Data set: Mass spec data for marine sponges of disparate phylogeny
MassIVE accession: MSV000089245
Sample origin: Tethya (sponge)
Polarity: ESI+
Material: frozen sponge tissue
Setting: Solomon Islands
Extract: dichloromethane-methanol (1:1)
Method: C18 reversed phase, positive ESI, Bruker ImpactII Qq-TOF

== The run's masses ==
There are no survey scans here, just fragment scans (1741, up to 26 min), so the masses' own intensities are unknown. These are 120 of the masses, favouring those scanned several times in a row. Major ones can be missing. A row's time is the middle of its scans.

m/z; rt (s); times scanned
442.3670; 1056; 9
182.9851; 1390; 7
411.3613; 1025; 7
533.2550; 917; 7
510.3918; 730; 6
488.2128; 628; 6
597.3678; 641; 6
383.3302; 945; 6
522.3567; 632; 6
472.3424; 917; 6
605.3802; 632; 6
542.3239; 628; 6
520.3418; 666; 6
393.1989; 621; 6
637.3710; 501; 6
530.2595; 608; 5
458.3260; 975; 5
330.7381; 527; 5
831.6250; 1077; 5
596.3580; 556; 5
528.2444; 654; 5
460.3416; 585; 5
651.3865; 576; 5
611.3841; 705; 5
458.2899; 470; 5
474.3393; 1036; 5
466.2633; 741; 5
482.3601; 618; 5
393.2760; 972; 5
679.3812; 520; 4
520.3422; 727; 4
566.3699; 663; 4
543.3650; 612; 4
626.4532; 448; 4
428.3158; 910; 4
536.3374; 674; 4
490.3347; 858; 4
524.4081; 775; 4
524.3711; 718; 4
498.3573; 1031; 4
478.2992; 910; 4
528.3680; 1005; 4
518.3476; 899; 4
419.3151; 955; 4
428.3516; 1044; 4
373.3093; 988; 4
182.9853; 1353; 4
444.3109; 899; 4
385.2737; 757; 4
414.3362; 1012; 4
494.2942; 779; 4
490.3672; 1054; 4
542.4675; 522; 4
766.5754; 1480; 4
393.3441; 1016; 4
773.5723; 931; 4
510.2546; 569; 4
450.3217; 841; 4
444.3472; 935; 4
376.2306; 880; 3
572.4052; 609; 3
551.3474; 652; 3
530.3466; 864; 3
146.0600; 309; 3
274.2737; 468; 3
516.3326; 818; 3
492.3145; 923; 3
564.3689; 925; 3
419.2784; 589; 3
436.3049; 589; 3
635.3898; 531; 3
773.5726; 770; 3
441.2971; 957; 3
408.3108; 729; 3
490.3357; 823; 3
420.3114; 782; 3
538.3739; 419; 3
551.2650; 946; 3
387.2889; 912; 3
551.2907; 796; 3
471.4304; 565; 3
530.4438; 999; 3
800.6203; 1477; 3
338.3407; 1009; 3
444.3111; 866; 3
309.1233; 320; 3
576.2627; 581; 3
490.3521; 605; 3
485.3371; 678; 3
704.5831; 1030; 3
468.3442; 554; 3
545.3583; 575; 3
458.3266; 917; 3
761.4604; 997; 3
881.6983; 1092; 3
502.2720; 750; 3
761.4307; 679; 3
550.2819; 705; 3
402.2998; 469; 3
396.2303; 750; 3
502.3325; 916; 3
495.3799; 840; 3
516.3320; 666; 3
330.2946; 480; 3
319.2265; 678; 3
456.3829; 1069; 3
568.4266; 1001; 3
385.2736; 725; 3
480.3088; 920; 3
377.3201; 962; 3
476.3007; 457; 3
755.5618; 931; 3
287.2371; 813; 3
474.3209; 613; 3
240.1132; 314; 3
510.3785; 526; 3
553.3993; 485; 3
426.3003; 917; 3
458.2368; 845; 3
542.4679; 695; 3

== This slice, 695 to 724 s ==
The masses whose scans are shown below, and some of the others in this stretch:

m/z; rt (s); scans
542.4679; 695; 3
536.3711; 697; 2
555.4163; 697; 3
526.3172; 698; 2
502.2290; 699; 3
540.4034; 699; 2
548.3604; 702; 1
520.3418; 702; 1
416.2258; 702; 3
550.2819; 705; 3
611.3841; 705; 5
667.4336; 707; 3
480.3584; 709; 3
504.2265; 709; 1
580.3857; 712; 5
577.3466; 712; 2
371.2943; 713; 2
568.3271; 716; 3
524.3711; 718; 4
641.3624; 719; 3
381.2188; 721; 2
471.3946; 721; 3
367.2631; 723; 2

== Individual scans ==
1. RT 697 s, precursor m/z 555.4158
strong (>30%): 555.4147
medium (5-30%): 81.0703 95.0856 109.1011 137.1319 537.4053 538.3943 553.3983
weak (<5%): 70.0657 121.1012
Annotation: Formula only (level 4): ion C34H55N2O4+; adduct uncertain.
Peak formulas, by exact mass:
- m/z 70.0657 C4H8N+
- m/z 81.0703 C6H9+
- m/z 95.0856 C7H11+
- m/z 109.1011 C8H13+
- m/z 537.4053 C34H53N2O3+ (H2O lost)
- m/z 555.4147 C34H55N2O4+ (precursor)

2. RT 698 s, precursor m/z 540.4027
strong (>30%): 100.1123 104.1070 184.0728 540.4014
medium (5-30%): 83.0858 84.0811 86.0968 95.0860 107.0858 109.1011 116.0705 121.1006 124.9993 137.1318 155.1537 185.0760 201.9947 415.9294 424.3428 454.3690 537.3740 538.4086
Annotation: C27H59NO7P+; most likely C27H58NO7P as [M+H]+. No structure assigned. Class: Glycerophospholipids. A better scan would help confirm this.
Ranked candidates for C27H58NO7P [M+H]+:
- CCCCCCCCCCCCCCCCC(COCC(O)COP(=O)([O-])OCC[N+](C)(C)C)OC (in silico): 0.10
- CCCCCCCCCCCCCCCCCC(O)COCC(O)COP(=O)([O-])OCC[N+](C)(C)C (in silico): 0.03
- not listed: 0.87
Peak formulas, by exact mass:
- m/z 83.0858 C6H11+
- m/z 84.0811 C5H10N+
- m/z 86.0968 C5H12N+
- m/z 95.0860 C7H11+
- m/z 100.1123 C6H14N+
- m/z 104.1070 C5H14NO+
- m/z 107.0858 C8H11+
- m/z 109.1011 C8H13+
- m/z 116.0705 C5H10NO2+
- m/z 124.9993 C2H6O4P+
- m/z 184.0728 C5H15NO4P+
- m/z 424.3428 C25H46NO4+
- m/z 540.4014 C27H59NO7P+ (precursor)

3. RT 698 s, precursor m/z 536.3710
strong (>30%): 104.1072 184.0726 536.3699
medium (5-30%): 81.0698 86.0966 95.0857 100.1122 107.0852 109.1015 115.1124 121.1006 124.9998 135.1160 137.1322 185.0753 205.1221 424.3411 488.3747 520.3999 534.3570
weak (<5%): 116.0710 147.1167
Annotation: Level 3: LPC 19:1 | C27H54NO7P | [M+H]+.
Peak formulas, by exact mass:
- m/z 81.0698 C6H9+
- m/z 86.0966 C5H12N+
- m/z 95.0857 C7H11+
- m/z 100.1122 C6H14N+
- m/z 104.1072 C5H14NO+
- m/z 107.0852 C8H11+
- m/z 109.1015 C8H13+
- m/z 115.1124 C7H15O+
- m/z 116.0710 C5H10NO2+
- m/z 124.9998 C2H6O4P+
- m/z 147.1167 C11H15+
- m/z 184.0726 C5H15NO4P+
- m/z 205.1221 C13H17O2+
- m/z 424.3411 C25H46NO4+
- m/z 536.3699 C27H55NO7P+ (precursor)

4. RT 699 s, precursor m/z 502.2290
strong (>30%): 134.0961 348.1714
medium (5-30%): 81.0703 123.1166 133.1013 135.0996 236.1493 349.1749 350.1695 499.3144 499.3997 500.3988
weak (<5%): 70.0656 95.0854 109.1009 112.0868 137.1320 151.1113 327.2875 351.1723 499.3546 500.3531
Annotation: Small ions: 134.0961 C9H12N+, 133.1013 C10H13+, 81.0703 C6H9+.

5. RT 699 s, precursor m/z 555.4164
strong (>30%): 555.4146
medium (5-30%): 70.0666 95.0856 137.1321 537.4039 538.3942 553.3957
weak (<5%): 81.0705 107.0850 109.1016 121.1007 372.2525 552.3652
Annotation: Precursor loses H2O to 537.4039. Ranked ion formulas (unconfirmed): C34H55N2O4+, score 0.62. Under C34H55N2O4+: fragment formulas: 537.4039 C34H53N2O3+, 372.2525 C23H34NO3+, 109.1016 C8H13+, 107.0850 C8H11+, 95.0856 C7H11+, 81.0705 C6H9+.

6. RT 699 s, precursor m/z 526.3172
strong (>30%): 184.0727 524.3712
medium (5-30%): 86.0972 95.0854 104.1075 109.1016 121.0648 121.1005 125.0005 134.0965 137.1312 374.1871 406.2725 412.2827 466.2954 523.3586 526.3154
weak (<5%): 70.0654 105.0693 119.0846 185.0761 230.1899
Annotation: Small ions: 134.0965 C9H12N+, 109.1016 C8H13+, 104.1075 C5H14NO+, 95.0854 C7H11+, 86.0972 C5H12N+.

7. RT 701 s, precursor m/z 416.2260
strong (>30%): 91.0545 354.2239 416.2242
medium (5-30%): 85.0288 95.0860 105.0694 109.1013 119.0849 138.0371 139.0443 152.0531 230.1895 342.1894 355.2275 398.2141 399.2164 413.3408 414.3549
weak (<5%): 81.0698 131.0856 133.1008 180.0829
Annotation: C24H34NO3S+; most likely C24H33NO3S as [M+H]+. No structure assigned.
Peak formulas, by exact mass:
- m/z 81.0698 C6H9+
- m/z 85.0288 C4H5O2+
- m/z 91.0545 C7H7+
- m/z 95.0860 C7H11+
- m/z 105.0694 C8H9+
- m/z 109.1013 C8H13+
- m/z 119.0849 C9H11+
- m/z 131.0856 C10H11+
- m/z 133.1008 C10H13+
- m/z 138.0371 C7H8NS+
- m/z 152.0531 C8H10NS+
- m/z 180.0829 C10H14NS+
- m/z 230.1895 C16H24N+
- m/z 342.1894 C21H28NOS+ (C3H6O2 lost)
- m/z 354.2239 C23H32NS+ (CH2O3 lost)
- m/z 398.2141 C24H32NO2S+ (H2O lost)
- m/z 416.2242 C24H34NO3S+ (precursor)

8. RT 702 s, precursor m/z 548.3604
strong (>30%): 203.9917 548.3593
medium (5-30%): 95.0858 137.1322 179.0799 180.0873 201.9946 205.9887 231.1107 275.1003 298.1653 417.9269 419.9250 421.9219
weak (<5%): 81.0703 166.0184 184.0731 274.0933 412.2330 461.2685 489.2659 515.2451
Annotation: Small ions: 95.0858 C7H11+, 81.0703 C6H9+. Ranked ion formulas (unconfirmed): C28H54NO7S+, score 0.08.

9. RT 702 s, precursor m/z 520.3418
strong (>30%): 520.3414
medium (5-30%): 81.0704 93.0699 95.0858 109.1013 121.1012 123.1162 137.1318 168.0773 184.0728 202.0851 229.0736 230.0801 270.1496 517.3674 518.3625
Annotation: Small ions: 109.1013 C8H13+, 95.0858 C7H11+, 93.0699 C7H9+, 81.0704 C6H9+. Ranked ion formulas (unconfirmed): C33H46NO4+, score 0.33; C26H51NO7P+, score 0.11.

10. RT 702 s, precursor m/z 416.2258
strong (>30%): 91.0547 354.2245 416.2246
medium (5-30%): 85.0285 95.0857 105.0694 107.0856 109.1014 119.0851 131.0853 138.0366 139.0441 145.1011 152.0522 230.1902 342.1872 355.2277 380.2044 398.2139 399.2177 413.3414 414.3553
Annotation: C24H34NO3S+; most likely C24H33NO3S as [M+H]+. No structure assigned.
Peak formulas, by exact mass:
- m/z 85.0285 C4H5O2+
- m/z 91.0547 C7H7+
- m/z 95.0857 C7H11+
- m/z 105.0694 C8H9+
- m/z 107.0856 C8H11+
- m/z 109.1014 C8H13+
- m/z 119.0851 C9H11+
- m/z 131.0853 C10H11+
- m/z 138.0366 C7H8NS+
- m/z 145.1011 C11H13+
- m/z 152.0522 C8H10NS+
- m/z 230.1902 C16H24N+
- m/z 342.1872 C21H28NOS+ (C3H6O2 lost)
- m/z 354.2245 C23H32NS+ (CH2O3 lost)
- m/z 380.2044 C24H30NOS+ (2 H2O lost)
- m/z 398.2139 C24H32NO2S+ (H2O lost)
- m/z 416.2246 C24H34NO3S+ (precursor)

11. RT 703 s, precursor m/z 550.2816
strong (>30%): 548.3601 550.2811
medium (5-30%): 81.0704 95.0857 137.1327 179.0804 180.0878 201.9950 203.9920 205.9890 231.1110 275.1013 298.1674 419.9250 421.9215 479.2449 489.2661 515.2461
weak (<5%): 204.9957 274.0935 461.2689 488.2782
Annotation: Small ions: 95.0857 C7H11+, 81.0704 C6H9+.

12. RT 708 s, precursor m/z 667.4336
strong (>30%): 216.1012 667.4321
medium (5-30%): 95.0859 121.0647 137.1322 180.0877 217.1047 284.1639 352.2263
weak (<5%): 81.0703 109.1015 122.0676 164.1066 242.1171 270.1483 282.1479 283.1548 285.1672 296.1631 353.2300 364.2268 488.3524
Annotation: Small ions: 109.1015 C8H13+, 95.0859 C7H11+, 81.0703 C6H9+.

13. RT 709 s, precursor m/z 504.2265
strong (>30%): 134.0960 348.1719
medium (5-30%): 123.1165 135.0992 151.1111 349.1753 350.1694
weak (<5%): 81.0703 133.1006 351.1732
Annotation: Small ions: 134.0960 C9H12N+.

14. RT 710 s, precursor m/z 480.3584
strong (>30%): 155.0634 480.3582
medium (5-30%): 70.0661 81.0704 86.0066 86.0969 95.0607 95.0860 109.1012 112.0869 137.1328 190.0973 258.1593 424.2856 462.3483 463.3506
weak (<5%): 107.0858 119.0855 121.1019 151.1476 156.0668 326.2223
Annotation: Precursor loses H2O to 462.3483. Small ions: 151.1476 C11H19+, 109.1012 C8H13+, 95.0860 C7H11+, 95.0607 C5H7N2+, 86.0969 C5H12N+, 81.0704 C6H9+, 70.0661 C4H8N+. Commonly read as 70.0661 (proline immonium), though other structures fit.

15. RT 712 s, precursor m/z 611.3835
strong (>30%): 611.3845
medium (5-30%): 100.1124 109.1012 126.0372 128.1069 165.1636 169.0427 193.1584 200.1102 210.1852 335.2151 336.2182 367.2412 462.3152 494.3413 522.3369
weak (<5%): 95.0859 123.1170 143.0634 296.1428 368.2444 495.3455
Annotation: Likely CCCC(CCC(C)C1OC(=O)C(C)NC(=O)C(C(C)CC)N(C)C(=O)C2(C)CSC(=N2)C(C)NC(=O)C1(C)C)OC or a close isomer (C31H54N4O6S, [M+H]+).
Peak formulas, by exact mass:
- m/z 95.0859 C7H11+
- m/z 100.1124 C6H14N+
- m/z 109.1012 C8H13+
- m/z 126.0372 C6H8NS+
- m/z 128.1069 C7H14NO+
- m/z 143.0634 C6H11N2S+
- m/z 165.1636 C12H21+
- m/z 169.0427 C7H9N2OS+
- m/z 193.1584 C13H21O+
- m/z 200.1102 C10H18NOS+
- m/z 210.1852 C13H24NO+
- m/z 367.2412 C20H35N2O2S+
- m/z 462.3152 C26H44N3O2S+
- m/z 494.3413 C27H48N3O3S+
- m/z 522.3369 C28H48N3O4S+ (C3H7NO2 lost)
- m/z 611.3845 C31H55N4O6S+ (precursor)

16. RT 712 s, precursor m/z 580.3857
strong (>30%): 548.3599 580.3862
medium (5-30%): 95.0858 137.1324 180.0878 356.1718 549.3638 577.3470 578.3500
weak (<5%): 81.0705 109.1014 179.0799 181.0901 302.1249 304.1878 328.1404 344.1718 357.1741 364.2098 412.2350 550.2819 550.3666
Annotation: Precursor loses CH4O to 548.3599. Small ions: 95.0858 C7H11+, 81.0705 C6H9+. Ranked ion formulas (unconfirmed): C32H54NO8+, score 0.34.

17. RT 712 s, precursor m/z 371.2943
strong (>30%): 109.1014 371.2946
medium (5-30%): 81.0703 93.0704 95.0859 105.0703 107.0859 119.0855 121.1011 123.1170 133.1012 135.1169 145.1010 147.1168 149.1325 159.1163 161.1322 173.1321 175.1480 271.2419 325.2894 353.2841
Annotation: Composition C25H39O2+; not identified further.
Peak formulas, by exact mass:
- m/z 81.0703 C6H9+
- m/z 93.0704 C7H9+
- m/z 95.0859 C7H11+
- m/z 105.0703 C8H9+
- m/z 107.0859 C8H11+
- m/z 109.1014 C8H13+
- m/z 119.0855 C9H11+
- m/z 133.1012 C10H13+
- m/z 145.1010 C11H13+
- m/z 147.1168 C11H15+
- m/z 149.1325 C11H17+
- m/z 159.1163 C12H15+
- m/z 161.1322 C12H17+
- m/z 173.1321 C13H17+
- m/z 175.1480 C13H19+
- m/z 271.2419 C20H31+
- m/z 325.2894 C24H37+ (CH2O2 lost)
- m/z 353.2841 C25H37O+ (H2O lost)
- m/z 371.2946 C25H39O2+ (precursor)

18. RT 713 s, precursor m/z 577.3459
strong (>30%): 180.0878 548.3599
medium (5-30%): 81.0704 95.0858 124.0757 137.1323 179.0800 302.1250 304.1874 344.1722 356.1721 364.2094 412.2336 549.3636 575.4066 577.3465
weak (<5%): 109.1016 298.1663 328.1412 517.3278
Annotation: Small ions: 95.0858 C7H11+, 81.0704 C6H9+.

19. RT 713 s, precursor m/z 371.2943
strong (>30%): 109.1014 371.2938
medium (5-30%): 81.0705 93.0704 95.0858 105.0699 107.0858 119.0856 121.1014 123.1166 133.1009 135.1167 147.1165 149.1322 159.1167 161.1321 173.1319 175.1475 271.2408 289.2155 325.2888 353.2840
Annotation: Composition C25H39O2+; not identified further. Class: Prenol lipids.
Peak formulas, by exact mass:
- m/z 81.0705 C6H9+
- m/z 93.0704 C7H9+
- m/z 95.0858 C7H11+
- m/z 105.0699 C8H9+
- m/z 107.0858 C8H11+
- m/z 109.1014 C8H13+
- m/z 119.0856 C9H11+
- m/z 133.1009 C10H13+
- m/z 147.1165 C11H15+
- m/z 149.1322 C11H17+
- m/z 159.1167 C12H15+
- m/z 161.1321 C12H17+
- m/z 173.1319 C13H17+
- m/z 175.1475 C13H19+
- m/z 271.2408 C20H31+
- m/z 289.2155 C19H29O2+ (C6H10 lost)
- m/z 325.2888 C24H37+ (CH2O2 lost)
- m/z 353.2840 C25H37O+ (H2O lost)
- m/z 371.2938 C25H39O2+ (precursor)

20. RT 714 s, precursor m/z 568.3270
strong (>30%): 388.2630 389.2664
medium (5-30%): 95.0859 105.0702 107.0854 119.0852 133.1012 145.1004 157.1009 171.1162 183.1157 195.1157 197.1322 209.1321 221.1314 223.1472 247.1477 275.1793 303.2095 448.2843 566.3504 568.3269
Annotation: C33H46NO7+; most likely C33H45NO7 as [M+H]+. No structure assigned.
Peak formulas, by exact mass:
- m/z 95.0859 C7H11+
- m/z 105.0702 C8H9+
- m/z 107.0854 C8H11+
- m/z 119.0852 C9H11+
- m/z 133.1012 C10H13+
- m/z 145.1004 C11H13+
- m/z 157.1009 C12H13+
- m/z 171.1162 C13H15+
- m/z 183.1157 C14H15+
- m/z 195.1157 C15H15+
- m/z 197.1322 C15H17+
- m/z 209.1321 C16H17+
- m/z 221.1314 C17H17+
- m/z 223.1472 C17H19+
- m/z 247.1477 C19H19+
- m/z 275.1793 C21H23+
- m/z 303.2095 C23H27+
- m/z 388.2630 C27H34NO+
- m/z 448.2843 C29H38NO3+
- m/z 568.3269 C33H46NO7+ (precursor)

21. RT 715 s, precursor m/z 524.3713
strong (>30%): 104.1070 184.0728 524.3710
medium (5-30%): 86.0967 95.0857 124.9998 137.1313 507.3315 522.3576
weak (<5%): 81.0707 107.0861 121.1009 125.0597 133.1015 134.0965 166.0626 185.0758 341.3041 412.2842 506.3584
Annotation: [M+H]+ of LPC 18:0, C26H54NO7P (rule-based lipid annotation).
Peak formulas, by exact mass:
- m/z 86.0967 C5H12N+
- m/z 95.0857 C7H11+
- m/z 104.1070 C5H14NO+
- m/z 124.9998 C2H6O4P+
- m/z 166.0626 C5H13NO3P+
- m/z 184.0728 C5H15NO4P+
- m/z 524.3710 C26H55NO7P+ (precursor)

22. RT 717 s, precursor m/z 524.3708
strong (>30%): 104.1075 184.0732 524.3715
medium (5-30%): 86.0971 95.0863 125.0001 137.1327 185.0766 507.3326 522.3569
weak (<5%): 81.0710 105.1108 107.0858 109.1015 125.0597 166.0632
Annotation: Lipid: LPC 18:0 (C26H54NO7P, [M+H]+).
Peak formulas, by exact mass:
- m/z 86.0971 C5H12N+
- m/z 95.0863 C7H11+
- m/z 104.1075 C5H14NO+
- m/z 125.0001 C2H6O4P+
- m/z 125.0597 C7H9O2+
- m/z 166.0632 C5H13NO3P+
- m/z 184.0732 C5H15NO4P+
- m/z 524.3715 C26H55NO7P+ (precursor)

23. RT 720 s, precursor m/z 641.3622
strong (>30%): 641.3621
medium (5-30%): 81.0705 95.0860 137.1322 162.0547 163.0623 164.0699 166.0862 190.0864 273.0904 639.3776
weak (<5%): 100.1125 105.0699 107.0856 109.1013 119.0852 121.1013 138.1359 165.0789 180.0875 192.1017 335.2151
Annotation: Small ions: 119.0852 C9H11+, 109.1013 C8H13+, 107.0856 C8H11+, 105.0699 C8H9+, 100.1125 C6H14N+, 95.0860 C7H11+, 81.0705 C6H9+.

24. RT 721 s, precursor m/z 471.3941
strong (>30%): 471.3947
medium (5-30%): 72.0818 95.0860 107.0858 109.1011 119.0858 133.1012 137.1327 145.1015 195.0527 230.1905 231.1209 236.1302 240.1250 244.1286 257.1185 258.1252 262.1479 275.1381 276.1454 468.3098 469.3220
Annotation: Small ions: 145.1015 C11H13+, 133.1012 C10H13+, 119.0858 C9H11+, 109.1011 C8H13+, 107.0858 C8H11+, 95.0860 C7H11+, 72.0818 C4H10N+.

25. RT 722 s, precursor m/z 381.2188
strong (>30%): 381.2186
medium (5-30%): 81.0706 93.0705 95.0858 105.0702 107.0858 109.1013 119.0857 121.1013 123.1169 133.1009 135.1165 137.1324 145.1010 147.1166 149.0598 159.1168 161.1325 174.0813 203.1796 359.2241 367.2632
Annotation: Small ions: 161.1325 C12H17+, 159.1168 C12H15+, 147.1166 C11H15+, 145.1010 C11H13+, 133.1009 C10H13+, 119.0857 C9H11+, 109.1013 C8H13+, 107.0858 C8H11+, 105.0702 C8H9+, 95.0858 C7H11+, 93.0705 C7H9+, 81.0706 C6H9+.

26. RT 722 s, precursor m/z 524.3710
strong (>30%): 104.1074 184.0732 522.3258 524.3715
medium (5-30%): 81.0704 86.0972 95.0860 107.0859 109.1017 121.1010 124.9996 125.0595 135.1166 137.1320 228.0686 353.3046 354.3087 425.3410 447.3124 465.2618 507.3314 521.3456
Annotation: lysophosphatidylcholine; LPC 18:0; C26H54NO7P; [M+H]+. The spectrum gives chain length, not branching or attachment site.
Peak formulas, by exact mass:
- m/z 81.0704 C6H9+
- m/z 86.0972 C5H12N+
- m/z 95.0860 C7H11+
- m/z 104.1074 C5H14NO+
- m/z 107.0859 C8H11+
- m/z 109.1017 C8H13+
- m/z 124.9996 C2H6O4P+
- m/z 125.0595 C7H9O2+
- m/z 184.0732 C5H15NO4P+
- m/z 353.3046 C22H41O3+
- m/z 524.3715 C26H55NO7P+ (precursor)

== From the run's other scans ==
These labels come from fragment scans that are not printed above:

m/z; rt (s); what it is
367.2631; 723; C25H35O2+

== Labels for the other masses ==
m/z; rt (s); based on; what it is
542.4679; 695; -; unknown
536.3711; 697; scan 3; LPC 19:1, C27H54NO7P [M+H]+
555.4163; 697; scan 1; C34H55N2O4+
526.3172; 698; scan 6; unknown
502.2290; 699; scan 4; unknown
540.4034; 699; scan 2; probably C27H58NO7P [M+H]+
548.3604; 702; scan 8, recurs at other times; unknown (perhaps background, or a peak's tail)
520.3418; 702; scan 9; unknown
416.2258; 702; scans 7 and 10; probably C24H33NO3S [M+H]+
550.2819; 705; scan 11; unknown
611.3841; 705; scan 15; likely CCCC(CCC(C)C1OC(=O)C(C)NC(=O)C(C(C)CC)N(C)C(=O)C2(C)CSC(=N2)C(C)NC(=O)C1(C)C)OC or an isomer, C31H54N4O6S [M+H]+
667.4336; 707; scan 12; unknown
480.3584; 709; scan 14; unknown
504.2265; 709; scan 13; unknown
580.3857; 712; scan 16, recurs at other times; unknown (perhaps background, or a peak's tail)
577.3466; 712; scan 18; unknown
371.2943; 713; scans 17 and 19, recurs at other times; C25H39O2+ (perhaps background, or a peak's tail)
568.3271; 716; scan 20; probably C33H45NO7 [M+H]+
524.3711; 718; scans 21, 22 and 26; LPC 18:0, C26H54NO7P [M+H]+
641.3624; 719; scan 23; unknown
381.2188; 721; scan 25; unknown
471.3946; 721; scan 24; unknown